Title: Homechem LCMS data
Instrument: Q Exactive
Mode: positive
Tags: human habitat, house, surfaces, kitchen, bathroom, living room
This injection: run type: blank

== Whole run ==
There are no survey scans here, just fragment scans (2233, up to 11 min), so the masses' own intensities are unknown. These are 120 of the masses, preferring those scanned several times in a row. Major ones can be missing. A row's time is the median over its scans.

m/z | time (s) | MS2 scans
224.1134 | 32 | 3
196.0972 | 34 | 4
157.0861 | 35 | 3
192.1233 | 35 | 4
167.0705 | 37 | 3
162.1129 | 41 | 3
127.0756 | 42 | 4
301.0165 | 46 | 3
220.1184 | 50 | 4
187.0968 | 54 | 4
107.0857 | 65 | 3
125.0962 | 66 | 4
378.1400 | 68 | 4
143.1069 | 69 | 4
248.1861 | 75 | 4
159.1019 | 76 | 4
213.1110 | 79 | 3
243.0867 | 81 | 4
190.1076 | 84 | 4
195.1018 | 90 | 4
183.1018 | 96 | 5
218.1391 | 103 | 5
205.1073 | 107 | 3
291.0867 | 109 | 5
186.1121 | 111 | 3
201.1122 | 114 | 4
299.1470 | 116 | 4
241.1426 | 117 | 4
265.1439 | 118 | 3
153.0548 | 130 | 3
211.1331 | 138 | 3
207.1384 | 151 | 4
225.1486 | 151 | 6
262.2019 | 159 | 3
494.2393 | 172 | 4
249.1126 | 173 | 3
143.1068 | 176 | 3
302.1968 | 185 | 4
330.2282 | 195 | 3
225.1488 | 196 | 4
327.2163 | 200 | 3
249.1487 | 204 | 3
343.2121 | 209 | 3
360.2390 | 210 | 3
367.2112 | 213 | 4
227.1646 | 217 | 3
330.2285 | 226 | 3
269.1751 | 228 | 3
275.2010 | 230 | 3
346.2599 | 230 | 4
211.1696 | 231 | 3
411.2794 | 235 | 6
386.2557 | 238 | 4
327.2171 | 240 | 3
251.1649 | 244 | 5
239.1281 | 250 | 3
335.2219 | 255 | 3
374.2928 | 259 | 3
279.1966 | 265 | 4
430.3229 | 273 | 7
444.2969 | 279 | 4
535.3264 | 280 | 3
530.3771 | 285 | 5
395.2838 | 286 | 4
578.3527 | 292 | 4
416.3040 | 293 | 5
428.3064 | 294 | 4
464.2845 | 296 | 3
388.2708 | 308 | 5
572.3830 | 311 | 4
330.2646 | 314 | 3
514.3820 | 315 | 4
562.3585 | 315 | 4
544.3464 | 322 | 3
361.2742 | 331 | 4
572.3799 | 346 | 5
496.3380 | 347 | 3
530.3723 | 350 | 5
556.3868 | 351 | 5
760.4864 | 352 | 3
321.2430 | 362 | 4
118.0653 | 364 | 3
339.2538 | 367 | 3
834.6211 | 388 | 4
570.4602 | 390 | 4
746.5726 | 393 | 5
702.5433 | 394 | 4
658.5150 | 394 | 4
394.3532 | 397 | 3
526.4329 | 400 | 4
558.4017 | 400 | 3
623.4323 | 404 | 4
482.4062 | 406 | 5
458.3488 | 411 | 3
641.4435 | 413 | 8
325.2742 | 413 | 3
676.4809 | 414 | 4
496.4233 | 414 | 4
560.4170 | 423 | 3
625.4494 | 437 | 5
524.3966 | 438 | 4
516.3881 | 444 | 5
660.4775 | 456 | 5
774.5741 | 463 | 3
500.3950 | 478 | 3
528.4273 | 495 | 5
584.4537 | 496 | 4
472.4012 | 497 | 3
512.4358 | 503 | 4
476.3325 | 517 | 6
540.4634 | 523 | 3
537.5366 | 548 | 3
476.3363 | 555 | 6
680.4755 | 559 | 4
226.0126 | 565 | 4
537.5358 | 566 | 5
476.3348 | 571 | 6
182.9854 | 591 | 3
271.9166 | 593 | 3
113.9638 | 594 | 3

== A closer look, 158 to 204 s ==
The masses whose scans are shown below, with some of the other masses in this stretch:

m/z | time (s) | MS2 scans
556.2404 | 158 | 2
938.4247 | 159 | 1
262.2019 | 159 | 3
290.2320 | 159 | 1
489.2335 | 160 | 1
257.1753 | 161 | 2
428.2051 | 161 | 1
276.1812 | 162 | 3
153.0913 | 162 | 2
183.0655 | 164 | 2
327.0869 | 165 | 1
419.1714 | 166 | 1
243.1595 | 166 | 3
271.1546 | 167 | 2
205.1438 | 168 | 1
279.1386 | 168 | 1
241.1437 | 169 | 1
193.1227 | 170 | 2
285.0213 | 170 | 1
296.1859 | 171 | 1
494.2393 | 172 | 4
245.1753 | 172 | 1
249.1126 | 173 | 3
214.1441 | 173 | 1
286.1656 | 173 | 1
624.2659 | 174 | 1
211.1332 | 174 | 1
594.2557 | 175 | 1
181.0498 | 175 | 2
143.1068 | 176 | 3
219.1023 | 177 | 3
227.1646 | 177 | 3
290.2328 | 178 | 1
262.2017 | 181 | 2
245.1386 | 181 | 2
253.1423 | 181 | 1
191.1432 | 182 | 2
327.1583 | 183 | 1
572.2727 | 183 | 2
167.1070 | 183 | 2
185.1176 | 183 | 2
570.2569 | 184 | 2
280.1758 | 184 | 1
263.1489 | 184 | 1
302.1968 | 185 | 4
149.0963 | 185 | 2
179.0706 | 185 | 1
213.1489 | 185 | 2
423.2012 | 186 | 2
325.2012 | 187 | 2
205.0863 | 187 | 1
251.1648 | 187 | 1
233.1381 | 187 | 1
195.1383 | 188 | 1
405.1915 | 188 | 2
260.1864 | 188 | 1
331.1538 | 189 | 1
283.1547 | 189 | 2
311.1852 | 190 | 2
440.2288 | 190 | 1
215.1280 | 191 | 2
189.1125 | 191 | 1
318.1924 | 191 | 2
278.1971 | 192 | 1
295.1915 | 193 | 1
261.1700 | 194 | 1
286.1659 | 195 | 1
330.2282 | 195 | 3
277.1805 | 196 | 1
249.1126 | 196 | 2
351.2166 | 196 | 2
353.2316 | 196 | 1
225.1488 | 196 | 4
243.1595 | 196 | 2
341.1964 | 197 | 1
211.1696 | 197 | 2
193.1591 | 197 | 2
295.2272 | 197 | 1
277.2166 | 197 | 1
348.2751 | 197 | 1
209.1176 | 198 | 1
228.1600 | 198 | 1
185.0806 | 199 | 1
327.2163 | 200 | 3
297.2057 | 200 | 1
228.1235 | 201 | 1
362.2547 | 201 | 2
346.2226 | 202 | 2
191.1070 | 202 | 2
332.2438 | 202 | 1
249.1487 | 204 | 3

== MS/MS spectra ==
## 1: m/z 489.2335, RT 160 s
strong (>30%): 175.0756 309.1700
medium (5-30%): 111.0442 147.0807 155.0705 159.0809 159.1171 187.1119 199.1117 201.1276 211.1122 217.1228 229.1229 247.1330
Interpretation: Level 3: related to the [M+H]+ ion of a known compound, CC(C=CC1(O)C2(C)COC1(C)CC(OC1OC(CO)C(O)C(O)C1O)C2)=CC(=O)O, with +C2H4O (+44.0262 Da). So [M+H]+ of C23H36O11. The scaffold is a hypothesis.

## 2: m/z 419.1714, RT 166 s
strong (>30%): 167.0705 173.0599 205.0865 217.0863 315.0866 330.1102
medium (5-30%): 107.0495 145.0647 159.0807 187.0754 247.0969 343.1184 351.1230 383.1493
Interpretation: Precursor loses 2 H2O to 383.1493. Fragment formulas: 315.0866 C17H15O6+, 167.0705 C9H11O3+. Tentatively syringaresinol, COc1cc(C2OCC3C(c4cc(OC)c(O)c(OC)c4)OCC23)cc(OC)c1O (C22H26O8, [M+H]+).
Candidates for C22H26O8 [M+H]+, with the chance of each: syringaresinol, COc1cc(C2OCC3C(c4cc(OC)c(O)c(OC)c4)OCC23)cc(OC)c1O (0.65) | not listed (0.35)

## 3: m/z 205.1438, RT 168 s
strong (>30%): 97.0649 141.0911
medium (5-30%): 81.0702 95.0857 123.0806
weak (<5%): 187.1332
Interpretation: Likely formula C10H20O4 ([M+H]+, ion C10H21O4+).

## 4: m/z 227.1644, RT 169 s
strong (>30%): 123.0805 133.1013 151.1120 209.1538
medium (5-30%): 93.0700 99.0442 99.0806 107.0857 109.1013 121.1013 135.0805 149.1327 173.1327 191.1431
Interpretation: Peaks explained: 209.1538 C13H21O2+, 191.1431 C13H19O+, 151.1120 C10H15O+, 99.0442 C5H7O2+. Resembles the [M+H]+ spectrum of 7-methylidene-10-oxo-4-propan-2-ylundec-5-enoic acid (C=C(C=CC(CCC(=O)O)C(C)C)CCC(C)=O, m/z 253.1798); the precursor differs by -C2H2. So [M+H]+ of C13H22O3. The scaffold is a hypothesis.

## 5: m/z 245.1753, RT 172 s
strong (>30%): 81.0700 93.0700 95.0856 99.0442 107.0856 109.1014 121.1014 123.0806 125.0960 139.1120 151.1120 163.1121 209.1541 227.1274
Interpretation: Precursor loses 2 H2O to 209.1541. Low-mass fragments fit 139.1120 C9H15O+, 109.1014 C8H13+, 99.0442 C5H7O2+, 95.0856 C7H11+, 81.0700 C6H9+. Candidate ion formulas, none certain: C13H25O4+ 0.70. The first would be C13H24O4 as [M+H]+. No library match. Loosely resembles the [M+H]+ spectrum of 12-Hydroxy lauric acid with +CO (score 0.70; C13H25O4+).

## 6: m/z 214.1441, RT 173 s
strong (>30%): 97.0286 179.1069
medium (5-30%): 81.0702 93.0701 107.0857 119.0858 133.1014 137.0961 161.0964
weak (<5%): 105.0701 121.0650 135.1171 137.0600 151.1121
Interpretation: Composition C11H20NO3+; not identified further.

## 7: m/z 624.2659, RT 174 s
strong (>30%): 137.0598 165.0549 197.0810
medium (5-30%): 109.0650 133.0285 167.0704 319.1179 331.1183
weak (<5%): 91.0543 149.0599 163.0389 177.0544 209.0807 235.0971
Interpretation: Fragments: 197.0810 C10H13O4+, 165.0549 C9H9O3+. Likely formula C30H38O13 ([M+NH4]+, ion C30H42NO13+).

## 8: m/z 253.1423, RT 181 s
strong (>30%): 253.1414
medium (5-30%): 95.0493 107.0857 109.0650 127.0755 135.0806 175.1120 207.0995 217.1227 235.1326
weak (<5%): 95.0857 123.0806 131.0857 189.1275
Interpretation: The ion at 127.0755 would be the monomer if this is a proton-bound dimer. Precursor loses H2O to 235.1326, C2H6O to 207.0995. Low-mass fragments fit 127.0755 C7H11O2+, 109.0650 C7H9O+, 107.0857 C8H11+, 95.0857 C7H11+, 95.0493 C6H7O+. No confident formula. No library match.

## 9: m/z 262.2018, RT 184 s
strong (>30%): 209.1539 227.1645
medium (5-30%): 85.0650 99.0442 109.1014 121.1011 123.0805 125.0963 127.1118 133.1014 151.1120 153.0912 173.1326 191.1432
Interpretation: Likely formula C13H24O4 ([M+NH4]+, ion C13H28NO4+).
Candidates for C13H24O4 [M+NH4]+, with the chance of each: CC(=O)CCC(O)C1(C)CCC(C(C)(C)O)O1 (0.11) | not listed (0.89)

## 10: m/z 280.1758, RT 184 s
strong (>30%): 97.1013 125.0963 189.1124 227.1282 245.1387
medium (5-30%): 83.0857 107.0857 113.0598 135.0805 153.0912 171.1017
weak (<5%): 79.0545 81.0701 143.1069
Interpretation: Peaks explained: 245.1387 C12H21O5+, 227.1282 C12H19O4+, 189.1124 C9H17O4+. Likely formula C12H22O6 ([M+NH4]+, ion C12H26NO6+).

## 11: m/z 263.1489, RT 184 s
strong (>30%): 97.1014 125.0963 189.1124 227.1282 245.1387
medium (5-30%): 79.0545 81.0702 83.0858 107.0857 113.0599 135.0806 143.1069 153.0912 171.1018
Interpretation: Comes out with scan 10, and the two masses fit one molecule, C12H22O6, as [M+NH4]+ there and [M+H]+ here. Assigned product ions: 245.1387 C12H21O5+, 227.1282 C12H19O4+, 189.1124 C9H17O4+, 97.1014 C7H13+. C12H22O6, [M+H]+: MG 9:1;O2 or an isomer (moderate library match). Belongs to monoacylglycerol.

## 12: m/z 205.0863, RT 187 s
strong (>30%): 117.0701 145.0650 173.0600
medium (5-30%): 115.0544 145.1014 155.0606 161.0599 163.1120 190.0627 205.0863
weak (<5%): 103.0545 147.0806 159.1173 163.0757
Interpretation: Composition C12H13O3+; not identified further.

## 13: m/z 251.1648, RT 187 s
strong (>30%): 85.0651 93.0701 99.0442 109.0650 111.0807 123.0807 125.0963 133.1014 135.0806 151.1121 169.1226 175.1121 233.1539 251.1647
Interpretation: Composition C15H23O3+; not identified further.

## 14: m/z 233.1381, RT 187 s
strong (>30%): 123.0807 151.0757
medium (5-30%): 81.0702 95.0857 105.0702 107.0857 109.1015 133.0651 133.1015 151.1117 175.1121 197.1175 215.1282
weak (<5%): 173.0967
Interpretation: Fragment formulas: 197.1175 C11H17O3+, 151.0757 C9H11O2+, 105.0702 C8H9+, 95.0857 C7H11+. Likely formula C11H20O5 ([M+H]+, ion C11H21O5+).

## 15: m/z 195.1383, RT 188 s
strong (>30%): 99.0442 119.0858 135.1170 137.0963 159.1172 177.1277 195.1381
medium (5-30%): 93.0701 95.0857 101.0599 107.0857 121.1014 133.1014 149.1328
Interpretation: Fragments: 177.1277 C12H17O+, 159.1172 C12H15+, 137.0963 C9H13O+, 135.1170 C10H15+, 119.0858 C9H11+, 99.0442 C5H7O2+. Composition C12H19O2+; not identified further.

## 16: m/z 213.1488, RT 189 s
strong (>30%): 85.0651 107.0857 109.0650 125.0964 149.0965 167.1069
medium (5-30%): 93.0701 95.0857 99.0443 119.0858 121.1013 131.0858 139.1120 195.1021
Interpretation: Composition C12H21O3+; not identified further.

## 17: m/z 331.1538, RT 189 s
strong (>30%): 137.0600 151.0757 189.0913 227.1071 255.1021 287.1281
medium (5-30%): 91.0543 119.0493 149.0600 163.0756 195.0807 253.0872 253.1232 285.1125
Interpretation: Composition C19H23O5+; not identified further.

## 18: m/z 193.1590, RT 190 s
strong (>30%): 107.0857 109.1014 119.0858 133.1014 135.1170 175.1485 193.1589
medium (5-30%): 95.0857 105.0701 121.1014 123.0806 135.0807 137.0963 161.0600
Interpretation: Composition C13H21O+; not identified further.

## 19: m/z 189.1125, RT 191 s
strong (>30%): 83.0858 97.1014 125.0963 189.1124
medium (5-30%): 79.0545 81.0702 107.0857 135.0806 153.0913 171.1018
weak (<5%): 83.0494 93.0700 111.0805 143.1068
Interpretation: Likely formula C9H16O4 ([M+H]+, ion C9H17O4+). Likely class: Fatty Acyls.
Candidates for C9H16O4 [M+H]+, with the chance of each: Azelaic acid, O=C(O)CCCCCCCC(=O)O (0.25) | 3-ethylheptanedioic acid, CCC(CCCC(=O)O)CC(=O)O (0.03) | 3,4-dimethylheptanedioic acid, CC(CCC(=O)O)C(C)CC(=O)O (0.03) | not listed (0.69)

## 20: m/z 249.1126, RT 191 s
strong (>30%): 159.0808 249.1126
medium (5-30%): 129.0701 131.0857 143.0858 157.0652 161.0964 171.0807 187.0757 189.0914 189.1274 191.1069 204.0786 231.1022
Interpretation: Composition C14H17O4+; not identified further.

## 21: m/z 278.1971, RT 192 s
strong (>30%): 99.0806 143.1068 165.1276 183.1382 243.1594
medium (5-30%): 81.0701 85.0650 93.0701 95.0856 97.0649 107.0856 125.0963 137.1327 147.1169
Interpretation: Peaks explained: 243.1594 C13H23O4+, 183.1382 C11H19O2+. Likely formula C13H24O5 ([M+NH4]+, ion C13H28NO5+).

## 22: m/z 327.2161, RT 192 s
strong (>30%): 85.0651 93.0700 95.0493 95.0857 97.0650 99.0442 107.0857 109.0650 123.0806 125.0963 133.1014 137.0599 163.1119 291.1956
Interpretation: Likely formula C18H30O5 ([M+H]+, ion C18H31O5+).

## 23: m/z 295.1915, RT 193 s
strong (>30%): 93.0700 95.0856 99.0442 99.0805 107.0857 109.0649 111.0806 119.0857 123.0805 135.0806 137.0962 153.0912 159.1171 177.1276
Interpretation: Composition C17H27O4+; not identified further.

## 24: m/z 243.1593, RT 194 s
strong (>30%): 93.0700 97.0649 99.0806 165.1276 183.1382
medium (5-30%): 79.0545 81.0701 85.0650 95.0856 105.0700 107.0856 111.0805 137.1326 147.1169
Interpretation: Comes out with scan 21, and the two masses fit one molecule, C13H24O5, as [M+NH4]+ there and [M+H-H2O]+ here. That would make the ion C13H23O4+.

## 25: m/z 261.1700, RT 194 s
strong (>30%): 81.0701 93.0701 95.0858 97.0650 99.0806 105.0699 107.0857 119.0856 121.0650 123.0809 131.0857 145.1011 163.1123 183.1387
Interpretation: Best ion formula, uncertain: C13H25O5+.

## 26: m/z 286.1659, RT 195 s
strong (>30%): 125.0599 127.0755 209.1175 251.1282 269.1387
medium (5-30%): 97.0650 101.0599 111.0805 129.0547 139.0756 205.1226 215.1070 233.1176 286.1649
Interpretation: Peaks explained: 269.1387 C14H21O5+, 251.1282 C14H19O4+, 209.1175 C12H17O3+, 125.0599 C7H9O2+. Likely formula C14H20O5 ([M+NH4]+, ion C14H24NO5+).
Candidates for C14H20O5 [M+NH4]+, with the chance of each: CC1(C2CCC(C3(C)CCC(=O)O3)O2)CCC(=O)O1 (0.47) | not listed (0.53)

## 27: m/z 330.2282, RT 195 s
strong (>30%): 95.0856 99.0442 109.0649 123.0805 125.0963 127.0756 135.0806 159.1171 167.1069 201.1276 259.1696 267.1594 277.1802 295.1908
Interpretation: Likely formula C17H28O5 ([M+NH4]+, ion C17H32NO5+).

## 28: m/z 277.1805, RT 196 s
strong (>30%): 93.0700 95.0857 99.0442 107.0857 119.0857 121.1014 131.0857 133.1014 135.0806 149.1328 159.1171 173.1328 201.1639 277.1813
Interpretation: Appears at about the same time as scan 27, and together they fit one molecule, C17H28O5, as [M+NH4]+ there and [M+H-2H2O]+ here. So this ion is probably C17H25O3+.

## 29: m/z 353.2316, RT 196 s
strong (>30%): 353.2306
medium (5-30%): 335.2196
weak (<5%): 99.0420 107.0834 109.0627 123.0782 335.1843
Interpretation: Assigned ions: 335.2196 C18H32NaO4+, 109.0627 C5H10NaO+, 99.0420 C3H8NaO2+. Tentatively the lipid FA 18:1;O3 (C18H34O5, [M+Na]+).

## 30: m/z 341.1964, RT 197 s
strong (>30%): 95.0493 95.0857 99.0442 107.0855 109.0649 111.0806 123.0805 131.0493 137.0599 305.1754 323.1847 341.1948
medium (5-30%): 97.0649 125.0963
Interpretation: Best ion formula, uncertain: C18H29O6+. Another ion of the same compound would help confirm this.

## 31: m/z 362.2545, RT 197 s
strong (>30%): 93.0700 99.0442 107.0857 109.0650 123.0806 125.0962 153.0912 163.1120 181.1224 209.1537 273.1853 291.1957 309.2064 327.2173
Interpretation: Assigned product ions: 327.2173 C18H31O5+, 291.1957 C18H27O3+, 99.0442 C5H7O2+. Likely formula C18H32O6 ([M+NH4]+, ion C18H36NO6+).
Candidates for C18H32O6 [M+NH4]+, with the chance of each: delta14-10-PhytoF, CCC(O)C=CC1OC(C(O)CCCCCCCC(=O)O)CC1O (0.06) | delta14-9-PhytoF, CCC(O)C=CC(O)C1CC(O)C(CCCCCCCC(=O)O)O1 (0.05) | FA 18:2+4O, CCC(O)C1CC(O)C(C=CC(O)CCCCCCCC(=O)O)O1 (0.04) | not listed (0.85)

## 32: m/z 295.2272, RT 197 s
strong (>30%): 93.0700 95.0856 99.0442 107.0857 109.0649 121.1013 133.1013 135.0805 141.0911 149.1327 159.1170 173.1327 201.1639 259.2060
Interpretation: Peaks explained: 201.1639 C15H21+, 159.1170 C12H15+, 149.1327 C11H17+, 99.0442 C5H7O2+. Composition C18H31O3+; not identified further.

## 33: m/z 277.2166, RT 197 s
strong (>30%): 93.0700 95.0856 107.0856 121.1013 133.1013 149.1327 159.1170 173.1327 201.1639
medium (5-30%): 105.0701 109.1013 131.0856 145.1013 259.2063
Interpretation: Fragments: 201.1639 C15H21+, 173.1327 C13H17+, 149.1327 C11H17+, 107.0856 C8H11+. Composition C18H29O2+; not identified further.

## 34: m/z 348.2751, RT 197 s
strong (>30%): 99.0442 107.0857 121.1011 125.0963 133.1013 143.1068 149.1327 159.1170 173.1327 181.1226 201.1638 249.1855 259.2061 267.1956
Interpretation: Appears at about the same time as scan 29, and together they fit one molecule, C18H34O5, as [M+Na]+ there and [M+NH4]+ here. So this ion is probably C18H38NO5+.

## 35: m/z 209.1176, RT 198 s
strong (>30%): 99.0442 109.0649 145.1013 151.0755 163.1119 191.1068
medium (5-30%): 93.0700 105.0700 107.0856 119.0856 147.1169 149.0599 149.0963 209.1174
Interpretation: Peaks explained: 191.1068 C12H15O2+, 163.1119 C11H15O+, 109.0649 C7H9O+. Composition C12H17O3+; not identified further.

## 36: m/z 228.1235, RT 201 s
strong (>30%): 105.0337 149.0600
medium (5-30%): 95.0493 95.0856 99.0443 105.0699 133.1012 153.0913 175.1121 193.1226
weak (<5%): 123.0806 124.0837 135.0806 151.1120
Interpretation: Assigned product ions: 149.0600 C9H9O2+, 105.0337 C7H5O+, 99.0443 C5H7O2+, 95.0493 C6H7O+. [M+NH4]+ of C11H14O4, probably 2-(2-Hydroxyethoxy)ethyl benzoate, O=C(OCCOCCO)c1ccccc1. Likely class: Benzene and substituted derivatives.
Candidates for C11H14O4 [M+NH4]+, with the chance of each: 2-(2-Hydroxyethoxy)ethyl benzoate, O=C(OCCOCCO)c1ccccc1 (0.76) | not listed (0.24)

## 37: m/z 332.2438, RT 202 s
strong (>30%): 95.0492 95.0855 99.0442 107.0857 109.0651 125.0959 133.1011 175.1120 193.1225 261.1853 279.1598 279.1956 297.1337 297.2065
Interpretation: Precursor loses H2O + NH3 to 297.2065. Assigned product ions: 297.2065 C17H29O4+, 279.1956 C17H27O3+, 261.1853 C17H25O2+, 99.0442 C5H7O2+. Best ion formula, uncertain: C17H34NO5+.

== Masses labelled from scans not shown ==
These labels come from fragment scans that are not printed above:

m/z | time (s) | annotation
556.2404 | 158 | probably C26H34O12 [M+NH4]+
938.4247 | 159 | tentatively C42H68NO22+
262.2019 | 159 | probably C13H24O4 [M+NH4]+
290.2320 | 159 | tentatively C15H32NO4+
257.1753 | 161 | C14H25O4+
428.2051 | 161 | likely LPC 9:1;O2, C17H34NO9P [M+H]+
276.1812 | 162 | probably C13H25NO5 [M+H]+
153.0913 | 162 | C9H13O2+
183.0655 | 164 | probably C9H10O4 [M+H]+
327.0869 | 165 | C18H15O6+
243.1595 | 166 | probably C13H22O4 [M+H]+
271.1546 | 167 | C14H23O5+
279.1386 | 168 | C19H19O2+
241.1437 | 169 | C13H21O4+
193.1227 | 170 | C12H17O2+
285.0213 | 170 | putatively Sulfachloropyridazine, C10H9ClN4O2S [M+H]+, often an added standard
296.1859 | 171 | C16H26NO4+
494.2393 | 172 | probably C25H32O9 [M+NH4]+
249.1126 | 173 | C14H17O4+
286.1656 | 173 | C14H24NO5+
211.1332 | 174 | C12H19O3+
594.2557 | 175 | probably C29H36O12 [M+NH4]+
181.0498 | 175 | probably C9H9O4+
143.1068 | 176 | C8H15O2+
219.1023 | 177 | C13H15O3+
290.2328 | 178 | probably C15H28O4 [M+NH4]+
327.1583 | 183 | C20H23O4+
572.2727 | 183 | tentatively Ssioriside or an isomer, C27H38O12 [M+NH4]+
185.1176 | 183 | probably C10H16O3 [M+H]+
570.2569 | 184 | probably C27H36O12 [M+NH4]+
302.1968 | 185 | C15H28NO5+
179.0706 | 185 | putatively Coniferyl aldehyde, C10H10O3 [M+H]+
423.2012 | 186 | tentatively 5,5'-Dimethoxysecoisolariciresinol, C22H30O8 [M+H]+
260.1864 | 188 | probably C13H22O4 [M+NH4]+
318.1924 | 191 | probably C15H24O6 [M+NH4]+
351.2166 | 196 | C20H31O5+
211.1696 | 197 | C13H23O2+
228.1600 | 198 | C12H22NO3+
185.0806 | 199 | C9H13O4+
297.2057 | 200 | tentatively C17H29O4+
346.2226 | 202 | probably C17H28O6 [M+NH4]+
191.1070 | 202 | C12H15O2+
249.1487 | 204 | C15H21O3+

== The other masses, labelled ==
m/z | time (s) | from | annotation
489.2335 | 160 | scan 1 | probably C23H36O11 [M+H]+
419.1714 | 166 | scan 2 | tentatively syringaresinol, C22H26O8 [M+H]+
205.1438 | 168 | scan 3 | probably C10H20O4 [M+H]+
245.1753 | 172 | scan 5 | unknown
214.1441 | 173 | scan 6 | C11H20NO3+
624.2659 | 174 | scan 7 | probably C30H38O13 [M+NH4]+
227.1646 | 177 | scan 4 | probably C13H22O3 [M+H]+
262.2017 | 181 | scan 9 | probably C13H24O4 [M+NH4]+
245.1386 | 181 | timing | probably [M+H-H2O]+ of the molecule that gives 263.1489 (tentatively MG 9:1;O2 or an isomer)
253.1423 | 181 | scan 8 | unknown
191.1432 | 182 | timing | probably [M+H-2H2O]+ of the molecule that gives 227.1646 (C13H22O3)
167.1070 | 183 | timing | probably [M+H-H2O]+ of the molecule that gives 185.1176 (C10H16O3)
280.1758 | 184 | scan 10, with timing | probably [M+NH4]+ of the molecule that gives 263.1489 (tentatively MG 9:1;O2 or an isomer)
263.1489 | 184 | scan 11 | tentatively MG 9:1;O2 or an isomer, C12H22O6 [M+H]+
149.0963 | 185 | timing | probably [M+H-2H2O]+ of the molecule that gives 185.1176 (C10H16O3)
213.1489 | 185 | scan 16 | C12H21O3+
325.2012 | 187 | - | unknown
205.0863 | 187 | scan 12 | C12H13O3+
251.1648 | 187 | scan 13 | C15H23O3+
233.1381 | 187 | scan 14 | probably C11H20O5 [M+H]+
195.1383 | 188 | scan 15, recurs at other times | C12H19O2+ (perhaps background, or a peak's tail)
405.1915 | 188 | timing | probably [M+H-H2O]+ of the molecule that gives 423.2012 (tentatively 5,5'-Dimethoxysecoisolariciresinol)
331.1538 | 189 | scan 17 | C19H23O5+
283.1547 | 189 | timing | probably [M+H-H2O]+ of the molecule that gives 318.1924 (C15H24O6)
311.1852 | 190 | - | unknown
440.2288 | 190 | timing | probably [M+NH4]+ of the molecule that gives 423.2012 (tentatively 5,5'-Dimethoxysecoisolariciresinol)
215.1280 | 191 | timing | probably [M+H-H2O]+ of the molecule that gives 233.1381 (C11H20O5)
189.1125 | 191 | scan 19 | probably C9H16O4 [M+H]+
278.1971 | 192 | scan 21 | probably C13H24O5 [M+NH4]+
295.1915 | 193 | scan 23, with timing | probably [M+H-H2O]+ of the molecule that gives 330.2282 (C17H28O5)
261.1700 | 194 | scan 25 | tentatively C13H25O5+
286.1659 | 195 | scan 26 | probably C14H20O5 [M+NH4]+
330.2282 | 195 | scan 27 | probably C17H28O5 [M+NH4]+
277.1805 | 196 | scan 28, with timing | probably [M+H-2H2O]+ of the molecule that gives 330.2282 (C17H28O5)
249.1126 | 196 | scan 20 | C14H17O4+
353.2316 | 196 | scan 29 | tentatively FA 18:1;O3, C18H34O5 [M+Na]+
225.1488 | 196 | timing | probably [M+H-2H2O]+ of the molecule that gives 278.1971 (C13H24O5)
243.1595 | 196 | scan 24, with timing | probably [M+H-H2O]+ of the molecule that gives 278.1971 (C13H24O5)
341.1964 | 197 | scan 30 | tentatively C18H29O6+
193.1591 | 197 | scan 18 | C13H21O+
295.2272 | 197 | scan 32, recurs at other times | C18H31O3+ (perhaps background, or a peak's tail)
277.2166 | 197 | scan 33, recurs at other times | C18H29O2+ (perhaps background, or a peak's tail)
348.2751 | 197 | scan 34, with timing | probably [M+NH4]+ of the molecule that gives 353.2316 (tentatively FA 18:1;O3)
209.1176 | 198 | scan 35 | C12H17O3+
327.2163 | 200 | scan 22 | probably C18H30O5 [M+H]+
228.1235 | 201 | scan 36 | likely 2-(2-Hydroxyethoxy)ethyl benzoate, C11H14O4 [M+NH4]+, usually a lab contaminant
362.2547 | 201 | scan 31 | probably C18H32O6 [M+NH4]+
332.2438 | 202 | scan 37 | tentatively C17H34NO5+

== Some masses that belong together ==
- At 177 s, 2 masses probably come from one molecule, C13H22O3: 227.1646 [M+H]+ and 191.1432 [M+H-2H2O]+.
- At 183 s, 3 masses probably come from one molecule, C10H16O3: 185.1176 [M+H]+, 167.1070 [M+H-H2O]+ and 149.0963 [M+H-2H2O]+.
- At 184 s, 3 masses probably come from one molecule, tentatively MG 9:1;O2 or an isomer (C12H22O6): 263.1489 [M+H]+, 280.1758 [M+NH4]+ and 245.1386 [M+H-H2O]+.
- At 186 s, 3 masses probably come from one molecule, tentatively 5,5'-Dimethoxysecoisolariciresinol (C22H30O8): 423.2012 [M+H]+, 440.2288 [M+NH4]+ and 405.1915 [M+H-H2O]+.
- At 187 s, 2 masses probably come from one molecule, C11H20O5: 233.1381 [M+H]+ and 215.1280 [M+H-H2O]+.
- At 191 s, 2 masses probably come from one molecule, C15H24O6: 318.1924 [M+NH4]+ and 283.1547 [M+H-H2O]+.
- At 192 s, 3 masses probably come from one molecule, C13H24O5: 278.1971 [M+NH4]+, 243.1595 [M+H-H2O]+ and 225.1488 [M+H-2H2O]+.
- At 195 s, 3 masses probably come from one molecule, C17H28O5: 330.2282 [M+NH4]+, 295.1915 [M+H-H2O]+ and 277.1805 [M+H-2H2O]+.
- At 196 s, 2 masses probably come from one molecule, tentatively FA 18:1;O3 (C18H34O5): 353.2316 [M+Na]+ and 348.2751 [M+NH4]+.